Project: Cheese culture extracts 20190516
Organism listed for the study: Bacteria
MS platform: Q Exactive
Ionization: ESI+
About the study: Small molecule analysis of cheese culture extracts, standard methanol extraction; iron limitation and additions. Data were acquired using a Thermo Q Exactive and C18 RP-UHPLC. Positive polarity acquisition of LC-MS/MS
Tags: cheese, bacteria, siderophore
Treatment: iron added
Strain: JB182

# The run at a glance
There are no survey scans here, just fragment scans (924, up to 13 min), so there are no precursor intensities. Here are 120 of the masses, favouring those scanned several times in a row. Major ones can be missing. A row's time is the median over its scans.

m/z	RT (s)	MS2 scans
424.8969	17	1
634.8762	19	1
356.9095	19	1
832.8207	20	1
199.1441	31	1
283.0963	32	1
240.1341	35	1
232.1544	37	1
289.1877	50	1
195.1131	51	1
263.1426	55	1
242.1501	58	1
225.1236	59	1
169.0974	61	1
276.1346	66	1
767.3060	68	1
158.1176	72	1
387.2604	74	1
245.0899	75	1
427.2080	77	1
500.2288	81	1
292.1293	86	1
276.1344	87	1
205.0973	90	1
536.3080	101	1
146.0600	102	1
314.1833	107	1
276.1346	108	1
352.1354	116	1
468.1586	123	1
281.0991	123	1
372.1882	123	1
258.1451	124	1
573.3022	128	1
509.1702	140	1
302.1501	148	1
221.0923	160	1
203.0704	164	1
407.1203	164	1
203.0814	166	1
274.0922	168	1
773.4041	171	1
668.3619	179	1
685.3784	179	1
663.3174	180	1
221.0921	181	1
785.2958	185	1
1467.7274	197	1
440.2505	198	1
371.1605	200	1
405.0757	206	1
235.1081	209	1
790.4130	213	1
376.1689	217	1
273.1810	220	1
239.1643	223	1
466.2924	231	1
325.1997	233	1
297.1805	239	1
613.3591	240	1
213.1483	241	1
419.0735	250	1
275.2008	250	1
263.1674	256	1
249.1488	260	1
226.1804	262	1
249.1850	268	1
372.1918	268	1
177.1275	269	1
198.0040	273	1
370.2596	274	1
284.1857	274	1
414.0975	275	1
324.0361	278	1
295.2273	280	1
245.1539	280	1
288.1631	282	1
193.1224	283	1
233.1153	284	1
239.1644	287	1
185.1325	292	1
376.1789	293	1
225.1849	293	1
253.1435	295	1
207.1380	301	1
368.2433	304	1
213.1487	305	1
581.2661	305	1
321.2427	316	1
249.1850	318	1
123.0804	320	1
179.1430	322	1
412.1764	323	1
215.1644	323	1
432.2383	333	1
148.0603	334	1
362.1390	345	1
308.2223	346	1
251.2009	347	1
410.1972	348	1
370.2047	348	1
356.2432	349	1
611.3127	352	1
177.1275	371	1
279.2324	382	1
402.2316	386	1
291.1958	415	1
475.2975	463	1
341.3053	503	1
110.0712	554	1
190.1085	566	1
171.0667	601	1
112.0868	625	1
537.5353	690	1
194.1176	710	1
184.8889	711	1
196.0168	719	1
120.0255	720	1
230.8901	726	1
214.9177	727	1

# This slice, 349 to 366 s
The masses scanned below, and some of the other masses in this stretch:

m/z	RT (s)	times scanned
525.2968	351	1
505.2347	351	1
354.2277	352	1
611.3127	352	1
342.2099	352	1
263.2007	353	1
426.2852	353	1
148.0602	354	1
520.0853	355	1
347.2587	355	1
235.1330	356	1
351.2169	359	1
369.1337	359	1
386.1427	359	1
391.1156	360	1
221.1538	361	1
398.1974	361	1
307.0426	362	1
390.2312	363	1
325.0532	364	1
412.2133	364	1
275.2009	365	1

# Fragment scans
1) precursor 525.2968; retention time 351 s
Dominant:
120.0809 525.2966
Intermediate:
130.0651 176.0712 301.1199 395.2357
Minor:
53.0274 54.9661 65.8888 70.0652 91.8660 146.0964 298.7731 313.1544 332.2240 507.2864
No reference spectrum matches. No confident formula. Small ions: 146.0964 C10H12N+, 130.0651 C9H8N+, 120.0809 C8H10N+, 70.0652 C4H8N+.

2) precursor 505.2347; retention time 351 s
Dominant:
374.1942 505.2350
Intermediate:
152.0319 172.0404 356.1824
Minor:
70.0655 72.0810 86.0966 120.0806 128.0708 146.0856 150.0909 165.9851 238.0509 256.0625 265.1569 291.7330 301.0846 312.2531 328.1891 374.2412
Tentative composition C24H38N2NaO6S+. Another ion of the same compound would help confirm this. Confidence 0.68.
Fragment ions:
- 70.0655 = C4H8N+
- 72.0810 = C4H10N+
- 86.0966 = C5H12N+
- 120.0806 = C8H10N+
- 128.0708 = C6H10NO2+
- 150.0909 = C9H12NO+
- 152.0319 = C5H7NNaO3+
- 256.0625 = C9H15NNaO4S+
- 265.1569 = C17H22NaO+
- 301.0846 = C12H17N2O5S+
- 312.2531 = C18H34NO3+
- 328.1891 = C18H27NNaO3+
- 356.1824 = C19H27NNaO4+
- 374.1942 = C19H29NNaO5+
- 505.2350 = C24H38N2NaO6S+ (precursor)

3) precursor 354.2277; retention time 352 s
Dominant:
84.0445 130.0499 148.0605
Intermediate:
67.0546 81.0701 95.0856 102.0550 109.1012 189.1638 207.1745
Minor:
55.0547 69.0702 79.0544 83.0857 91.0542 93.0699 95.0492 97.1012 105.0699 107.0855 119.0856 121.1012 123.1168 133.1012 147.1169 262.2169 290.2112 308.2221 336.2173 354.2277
Level 3: related to the [M+H-H2O]+ ion of 3-hydroxylauroyl glutamic acid, CCCCCCCCCC(O)CC(=O)NC(CCC(=O)O)C(=O)O, with +C2H2 (+26.0157 Da). Ion formula C19H32NO5+. Likely change: C2H2 more (two carbons and a double bond).
Fragment ions:
- 55.0547 = C4H7+
- 67.0546 = C5H7+
- 69.0702 = C5H9+
- 79.0544 = C6H7+
- 81.0701 = C6H9+
- 83.0857 = C6H11+
- 84.0445 = C4H6NO+
- 93.0699 = C7H9+
- 95.0856 = C7H11+
- 97.1012 = C7H13+
- 102.0550 = C4H8NO2+
- 105.0699 = C8H9+
- 107.0855 = C8H11+
- 109.1012 = C8H13+
- 119.0856 = C9H11+
- 121.1012 = C9H13+
- 123.1168 = C9H15+
- 130.0499 = C5H8NO3+
- 133.1012 = C10H13+
- 147.1169 = C11H15+
- 148.0605 = C5H10NO4+
- 189.1638 = C14H21+
- 207.1745 = C14H23O+
- 308.2221 = C18H30NO3+ (CH2O2 lost)
- 336.2173 = C19H30NO4+ (H2O lost)
- 354.2277 = C19H32NO5+ (precursor)

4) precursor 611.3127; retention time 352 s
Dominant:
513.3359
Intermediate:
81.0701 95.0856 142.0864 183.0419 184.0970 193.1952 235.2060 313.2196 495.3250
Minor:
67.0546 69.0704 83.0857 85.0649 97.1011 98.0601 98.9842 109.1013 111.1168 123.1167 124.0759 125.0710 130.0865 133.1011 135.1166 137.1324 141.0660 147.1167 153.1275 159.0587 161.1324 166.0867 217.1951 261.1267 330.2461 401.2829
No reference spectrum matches. No confident formula. Mass differences fit H3PO4 to 513.3359. Small ions: 142.0864 C7H12NO2+, 130.0865 C6H12NO2+, 125.0710 C6H9N2O+, 109.1013 C8H13+, 98.0601 C5H8NO+, 95.0856 C7H11+, 81.0701 C6H9+, 69.0704 C5H9+.

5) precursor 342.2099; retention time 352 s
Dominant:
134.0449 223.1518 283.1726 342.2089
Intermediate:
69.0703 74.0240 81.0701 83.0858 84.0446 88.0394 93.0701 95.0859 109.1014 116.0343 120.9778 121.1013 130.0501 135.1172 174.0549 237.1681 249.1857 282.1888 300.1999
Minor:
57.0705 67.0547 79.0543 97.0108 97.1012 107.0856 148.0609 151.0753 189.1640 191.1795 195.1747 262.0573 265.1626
Tentative composition C18H32NO3S+. Another ion of the same compound would help confirm this. Confidence 0.72.
Fragment ions:
- 57.0705 = C4H9+
- 67.0547 = C5H7+
- 69.0703 = C5H9+
- 74.0240 = C2H4NO2+
- 79.0543 = C6H7+
- 81.0701 = C6H9+
- 83.0858 = C6H11+
- 84.0446 = C4H6NO+
- 88.0394 = C3H6NO2+
- 93.0701 = C7H9+
- 95.0859 = C7H11+
- 97.0108 = C5H5S+
- 97.1012 = C7H13+
- 107.0856 = C8H11+
- 109.1014 = C8H13+
- 116.0343 = C4H6NO3+
- 121.1013 = C9H13+
- 130.0501 = C5H8NO3+
- 135.1172 = C10H15+
- 151.0753 = C9H11O2+
- 189.1640 = C14H21+
- 191.1795 = C14H23+
- 195.1747 = C13H23O+
- 223.1518 = C14H23S+
- 237.1681 = C15H25S+
- 249.1857 = C16H25O2+ (C2H7NOS lost)
- 265.1626 = C16H25OS+ (C2H7NO2 lost)
- 282.1888 = C16H28NOS+ (C2H4O2 lost)
- 283.1726 = C16H27O2S+ (C2H5NO lost)
- 300.1999 = C16H30NO2S+ (C2H2O lost)
- 342.2089 = C18H32NO3S+ (precursor)

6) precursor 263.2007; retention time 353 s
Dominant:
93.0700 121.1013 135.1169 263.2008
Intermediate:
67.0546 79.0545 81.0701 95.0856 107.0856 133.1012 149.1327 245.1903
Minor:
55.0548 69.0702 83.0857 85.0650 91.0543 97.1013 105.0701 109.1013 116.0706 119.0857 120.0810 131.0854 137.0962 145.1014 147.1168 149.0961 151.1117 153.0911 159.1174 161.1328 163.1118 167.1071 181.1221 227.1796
A weak lead: FA 17:3;O, C17H28O3, [M+H-H2O]+. Confidence 0.57.
Fragment ions:
- 67.0546 = C5H7+
- 79.0545 = C6H7+
- 81.0701 = C6H9+
- 83.0857 = C6H11+
- 91.0543 = C7H7+
- 93.0700 = C7H9+
- 95.0856 = C7H11+
- 105.0701 = C8H9+
- 107.0856 = C8H11+
- 109.1013 = C8H13+
- 119.0857 = C9H11+
- 121.1013 = C9H13+
- 131.0854 = C10H11+
- 133.1012 = C10H13+
- 135.1169 = C10H15+
- 137.0962 = C9H13O+
- 145.1014 = C11H13+
- 147.1168 = C11H15+
- 149.0961 = C10H13O+
- 149.1327 = C11H17+
- 151.1117 = C10H15O+
- 163.1118 = C11H15O+
- 181.1221 = C11H17O2+ (C6H10 lost)
- 227.1796 = C17H23+ (2 H2O lost)
- 245.1903 = C17H25O+ (H2O lost)
- 263.2008 = C17H27O2+ (precursor)

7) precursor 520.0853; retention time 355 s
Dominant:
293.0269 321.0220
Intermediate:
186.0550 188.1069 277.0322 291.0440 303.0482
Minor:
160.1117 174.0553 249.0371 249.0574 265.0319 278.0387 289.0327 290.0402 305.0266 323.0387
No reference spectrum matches. Tentative formulas, best first: C19H23NO14P+, score 0.23.

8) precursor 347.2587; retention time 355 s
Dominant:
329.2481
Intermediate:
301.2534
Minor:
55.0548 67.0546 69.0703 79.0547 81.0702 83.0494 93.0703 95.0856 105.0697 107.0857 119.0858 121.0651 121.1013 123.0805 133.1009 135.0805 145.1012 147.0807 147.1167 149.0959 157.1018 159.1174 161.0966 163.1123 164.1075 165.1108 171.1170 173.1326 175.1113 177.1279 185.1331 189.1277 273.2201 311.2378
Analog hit: Prostaglandin A1 | CCCCCC(O)C=CC1C=CC(=O)C1CCCCCCC(=O)O | [M+H-H2O]+ | delta +28.0313 | +C2H4. Ion formula C22H35O3+. Treat the relationship as a lead only.
Fragment ions:
- 55.0548 = C4H7+
- 67.0546 = C5H7+
- 69.0703 = C5H9+
- 79.0547 = C6H7+
- 81.0702 = C6H9+
- 83.0494 = C5H7O+
- 93.0703 = C7H9+
- 95.0856 = C7H11+
- 105.0697 = C8H9+
- 107.0857 = C8H11+
- 119.0858 = C9H11+
- 121.0651 = C8H9O+
- 121.1013 = C9H13+
- 123.0805 = C8H11O+
- 133.1009 = C10H13+
- 135.0805 = C9H11O+
- 145.1012 = C11H13+
- 147.0807 = C10H11O+
- 147.1167 = C11H15+
- 149.0959 = C10H13O+
- 157.1018 = C12H13+
- 159.1174 = C12H15+
- 161.0966 = C11H13O+
- 163.1123 = C11H15O+
- 171.1170 = C13H15+
- 173.1326 = C13H17+
- 175.1113 = C12H15O+
- 185.1331 = C14H17+
- 189.1277 = C13H17O+
- 301.2534 = C21H33O+ (CH2O2 lost)
- 311.2378 = C22H31O+ (2 H2O lost)
- 329.2481 = C22H33O2+ (H2O lost)

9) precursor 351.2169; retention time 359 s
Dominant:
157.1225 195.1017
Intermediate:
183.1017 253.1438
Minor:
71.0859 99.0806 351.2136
The ion is C20H31O5+. Confidence 0.98.
Fragment ions:
- 157.1225 = C9H17O2+
- 183.1017 = C10H15O3+
- 195.1017 = C11H15O3+
- 253.1438 = C14H21O4+ (C6H10O lost)
- 351.2136 = C20H31O5+ (precursor)

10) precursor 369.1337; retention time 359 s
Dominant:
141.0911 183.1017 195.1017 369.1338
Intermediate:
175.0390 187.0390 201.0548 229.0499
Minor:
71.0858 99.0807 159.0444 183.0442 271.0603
Likely formula C21H20O6 ([M+H]+, ion C21H21O6+). Confidence 0.86.
Fragment ions:
- 71.0858 = C5H11+
- 141.0911 = C8H13O2+
- 159.0444 = C10H7O2+
- 175.0390 = C10H7O3+
- 183.1017 = C10H15O3+
- 187.0390 = C11H7O3+
- 195.1017 = C11H15O3+
- 201.0548 = C12H9O3+
- 229.0499 = C13H9O4+
- 369.1338 = C21H21O6+ (precursor)

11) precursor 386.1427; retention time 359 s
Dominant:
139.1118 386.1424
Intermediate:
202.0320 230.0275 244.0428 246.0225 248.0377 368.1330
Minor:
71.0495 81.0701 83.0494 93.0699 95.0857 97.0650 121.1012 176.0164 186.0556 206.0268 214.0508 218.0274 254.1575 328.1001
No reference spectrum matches. Tentative formulas, best first: C21H24NO4S+, score 0.88. Assuming C21H24NO4S+: assigned product ions: 368.1330 C21H22NO3S+, 248.0377 C12H10NO3S+, 246.0225 C12H8NO3S+, 244.0428 C13H10NO2S+, 230.0275 C12H8NO2S+, 218.0274 C11H8NO2S+, 206.0268 C10H8NO2S+, 202.0320 C11H8NOS+, 176.0164 C9H6NOS+, 139.1118 C9H15O+, 97.0650 C6H9O+, 95.0857 C7H11+, 81.0701 C6H9+, 71.0495 C4H7O+.

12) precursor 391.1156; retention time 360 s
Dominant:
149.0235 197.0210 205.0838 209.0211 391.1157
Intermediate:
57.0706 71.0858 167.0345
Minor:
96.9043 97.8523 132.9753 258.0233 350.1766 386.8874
Elutes with scan 10, and together they fit one molecule, C21H20O6, as [M+H]+ there and [M+Na]+ here. The ion is then C21H20NaO6+.
Fragment ions:
- 57.0706 = C4H9+
- 71.0858 = C5H11+
- 149.0235 = C8H5O3+
- 167.0345 = C8H7O4+
- 197.0210 = C10H6NaO3+
- 205.0838 = C10H14NaO3+
- 209.0211 = C11H6NaO3+
- 391.1157 = C21H20NaO6+ (precursor)
Structure candidates for C21H20O6 [M+Na]+, most likely first:
- CCOc1ccc(OCCOC(=O)c2cc(O)c3ccccc3c2O)cc1 (0.15)
- not listed (0.85)

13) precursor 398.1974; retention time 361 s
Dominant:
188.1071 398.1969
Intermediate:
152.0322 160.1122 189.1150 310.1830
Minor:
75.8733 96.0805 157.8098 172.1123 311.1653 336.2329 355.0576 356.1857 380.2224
Likely formula C18H33NO5S ([M+Na]+, ion C18H33NNaO5S+). Another ion of the same compound would help confirm this. Confidence 0.86.
Fragment ions:
- 152.0322 = C5H7NNaO3+
- 160.1122 = C11H14N+
- 172.1123 = C12H14N+
- 188.1071 = C12H14NO+
- 189.1150 = C12H15NO+•
- 310.1830 = C17H28NO2S+
- 311.1653 = C15H28NaO3S+ (C3H5NO2 lost)
- 356.1857 = C16H31NNaO4S+ (C2H2O lost)
- 398.1969 = C18H33NNaO5S+ (precursor)

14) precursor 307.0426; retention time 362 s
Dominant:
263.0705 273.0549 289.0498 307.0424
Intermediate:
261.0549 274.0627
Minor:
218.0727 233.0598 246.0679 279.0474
Tentative composition C18H11O3S+. Another ion of the same compound would help confirm this. Confidence 0.67.
Fragment ions:
- 233.0598 = C16H9O2+ (C2H2OS lost)
- 261.0549 = C17H9O3+ (CH2S lost)
- 263.0705 = C17H11O3+ (CS lost)
- 274.0627 = C18H10O3+•
- 279.0474 = C17H11O2S+ (CO lost)
- 307.0424 = C18H11O3S+ (precursor)

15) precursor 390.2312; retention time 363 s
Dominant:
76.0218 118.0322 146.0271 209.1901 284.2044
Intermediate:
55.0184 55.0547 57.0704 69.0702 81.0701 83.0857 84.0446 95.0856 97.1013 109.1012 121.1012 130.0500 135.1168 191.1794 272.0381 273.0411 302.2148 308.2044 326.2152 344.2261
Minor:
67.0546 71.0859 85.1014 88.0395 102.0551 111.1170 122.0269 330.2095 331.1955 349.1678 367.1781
Likely formula C19H35NO5S ([M+H]+, ion C19H36NO5S+). Confidence 0.99.
Fragment ions:
- 55.0184 = C3H3O+
- 55.0547 = C4H7+
- 57.0704 = C4H9+
- 67.0546 = C5H7+
- 69.0702 = C5H9+
- 71.0859 = C5H11+
- 76.0218 = C2H6NS+
- 81.0701 = C6H9+
- 83.0857 = C6H11+
- 84.0446 = C4H6NO+
- 85.1014 = C6H13+
- 88.0395 = C3H6NO2+
- 95.0856 = C7H11+
- 97.1013 = C7H13+
- 102.0551 = C4H8NO2+
- 109.1012 = C8H13+
- 111.1170 = C8H15+
- 118.0322 = C4H8NOS+
- 121.1012 = C9H13+
- 122.0269 = C3H8NO2S+
- 130.0500 = C5H8NO3+
- 135.1168 = C10H15+
- 146.0271 = C5H8NO2S+
- 191.1794 = C14H23+
- 209.1901 = C14H25O+
- 284.2044 = C16H30NOS+
- 302.2148 = C16H32NO2S+ (C3H4O3 lost)
- 308.2044 = C18H30NOS+
- 326.2152 = C18H32NO2S+ (CH2O2 + H2O lost)
- 330.2095 = C17H32NO3S+ (C2H4O2 lost)
- 344.2261 = C18H34NO3S+ (CH2O2 lost)
Structure candidates for C19H35NO5S [M+H]+, most likely first:
- CCCCCCCCCCCC(CC(=O)O)SCC(NC(C)=O)C(=O)O (in silico) (0.11)
- CCCCCCCCC(C)C(SCC(NC(C)=O)C(=O)O)C(C)C(=O)O (in silico) (0.03)
- CCCCCCCCCCCC(O)CC(=O)SCC(NC(C)=O)C(=O)O (in silico) (0.03)
- not listed (0.83)

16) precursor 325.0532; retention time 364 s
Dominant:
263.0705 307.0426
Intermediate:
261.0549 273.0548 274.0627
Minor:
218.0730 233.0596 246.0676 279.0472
Tentative composition C18H13O4S+. Confidence 0.70.
Fragment ions:
- 261.0549 = C17H9O3+ (CH4OS lost)
- 263.0705 = C17H11O3+ (CH2OS lost)
- 274.0627 = C18H10O3+•
- 307.0426 = C18H11O3S+ (H2O lost)

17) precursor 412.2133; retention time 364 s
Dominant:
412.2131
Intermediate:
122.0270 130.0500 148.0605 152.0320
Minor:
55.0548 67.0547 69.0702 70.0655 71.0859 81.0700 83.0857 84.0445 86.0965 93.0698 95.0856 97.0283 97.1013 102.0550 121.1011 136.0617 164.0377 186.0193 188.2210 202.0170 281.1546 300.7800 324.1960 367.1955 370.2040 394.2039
Appears at about the same time as scan 15, and together they fit one molecule, C19H35NO5S, as [M+H]+ there and [M+Na]+ here. The ion is then C19H35NNaO5S+.
Fragment ions:
- 55.0548 = C4H7+
- 67.0547 = C5H7+
- 69.0702 = C5H9+
- 70.0655 = C4H8N+
- 71.0859 = C5H11+
- 81.0700 = C6H9+
- 83.0857 = C6H11+
- 84.0445 = C4H6NO+
- 86.0965 = C5H12N+
- 93.0698 = C7H9+
- 95.0856 = C7H11+
- 97.0283 = C5H5O2+
- 97.1013 = C7H13+
- 102.0550 = C4H8NO2+
- 121.1011 = C9H13+
- 122.0270 = C3H8NO2S+
- 130.0500 = C5H8NO3+
- 148.0605 = C5H10NO4+
- 152.0320 = C5H7NNaO3+
- 164.0377 = C5H10NO3S+
- 202.0170 = C7H8NO4S+
- 281.1546 = C14H26NaO2S+
- 324.1960 = C16H31NNaO2S+ (C3H4O3 lost)
- 370.2040 = C19H32NO4S+
- 394.2039 = C19H33NNaO4S+ (H2O lost)
- 412.2131 = C19H35NNaO5S+ (precursor)

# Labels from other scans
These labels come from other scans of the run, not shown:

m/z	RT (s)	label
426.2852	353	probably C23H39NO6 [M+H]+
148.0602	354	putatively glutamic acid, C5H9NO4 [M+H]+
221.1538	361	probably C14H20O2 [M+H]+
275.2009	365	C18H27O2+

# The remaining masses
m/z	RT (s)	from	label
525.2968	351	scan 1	no label
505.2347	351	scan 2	tentatively C24H38N2NaO6S+
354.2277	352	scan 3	C19H32NO5+
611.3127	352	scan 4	no label
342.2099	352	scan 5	tentatively C18H32NO3S+
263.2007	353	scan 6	tentatively FA 17:3;O, C17H28O3 [M+H-H2O]+
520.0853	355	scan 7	no label
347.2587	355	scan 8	C22H35O3+
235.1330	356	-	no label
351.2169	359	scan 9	C20H31O5+
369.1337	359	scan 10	probably C21H20O6 [M+H]+
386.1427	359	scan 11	no label
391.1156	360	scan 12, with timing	probably [M+Na]+ of the molecule that gives 369.1337 (C21H20O6)
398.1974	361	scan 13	probably C18H33NO5S [M+Na]+
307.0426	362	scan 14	tentatively C18H11O3S+
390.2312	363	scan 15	probably C19H35NO5S [M+H]+
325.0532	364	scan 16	tentatively C18H13O4S+
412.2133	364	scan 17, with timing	probably [M+Na]+ of the molecule that gives 390.2312 (C19H35NO5S)

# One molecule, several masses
- At 359 s, 2 masses probably come from one molecule, C21H20O6: 369.1337 [M+H]+ and 391.1156 [M+Na]+.
- At 363 s, 2 masses probably come from one molecule, C19H35NO5S: 390.2312 [M+H]+ and 412.2133 [M+Na]+.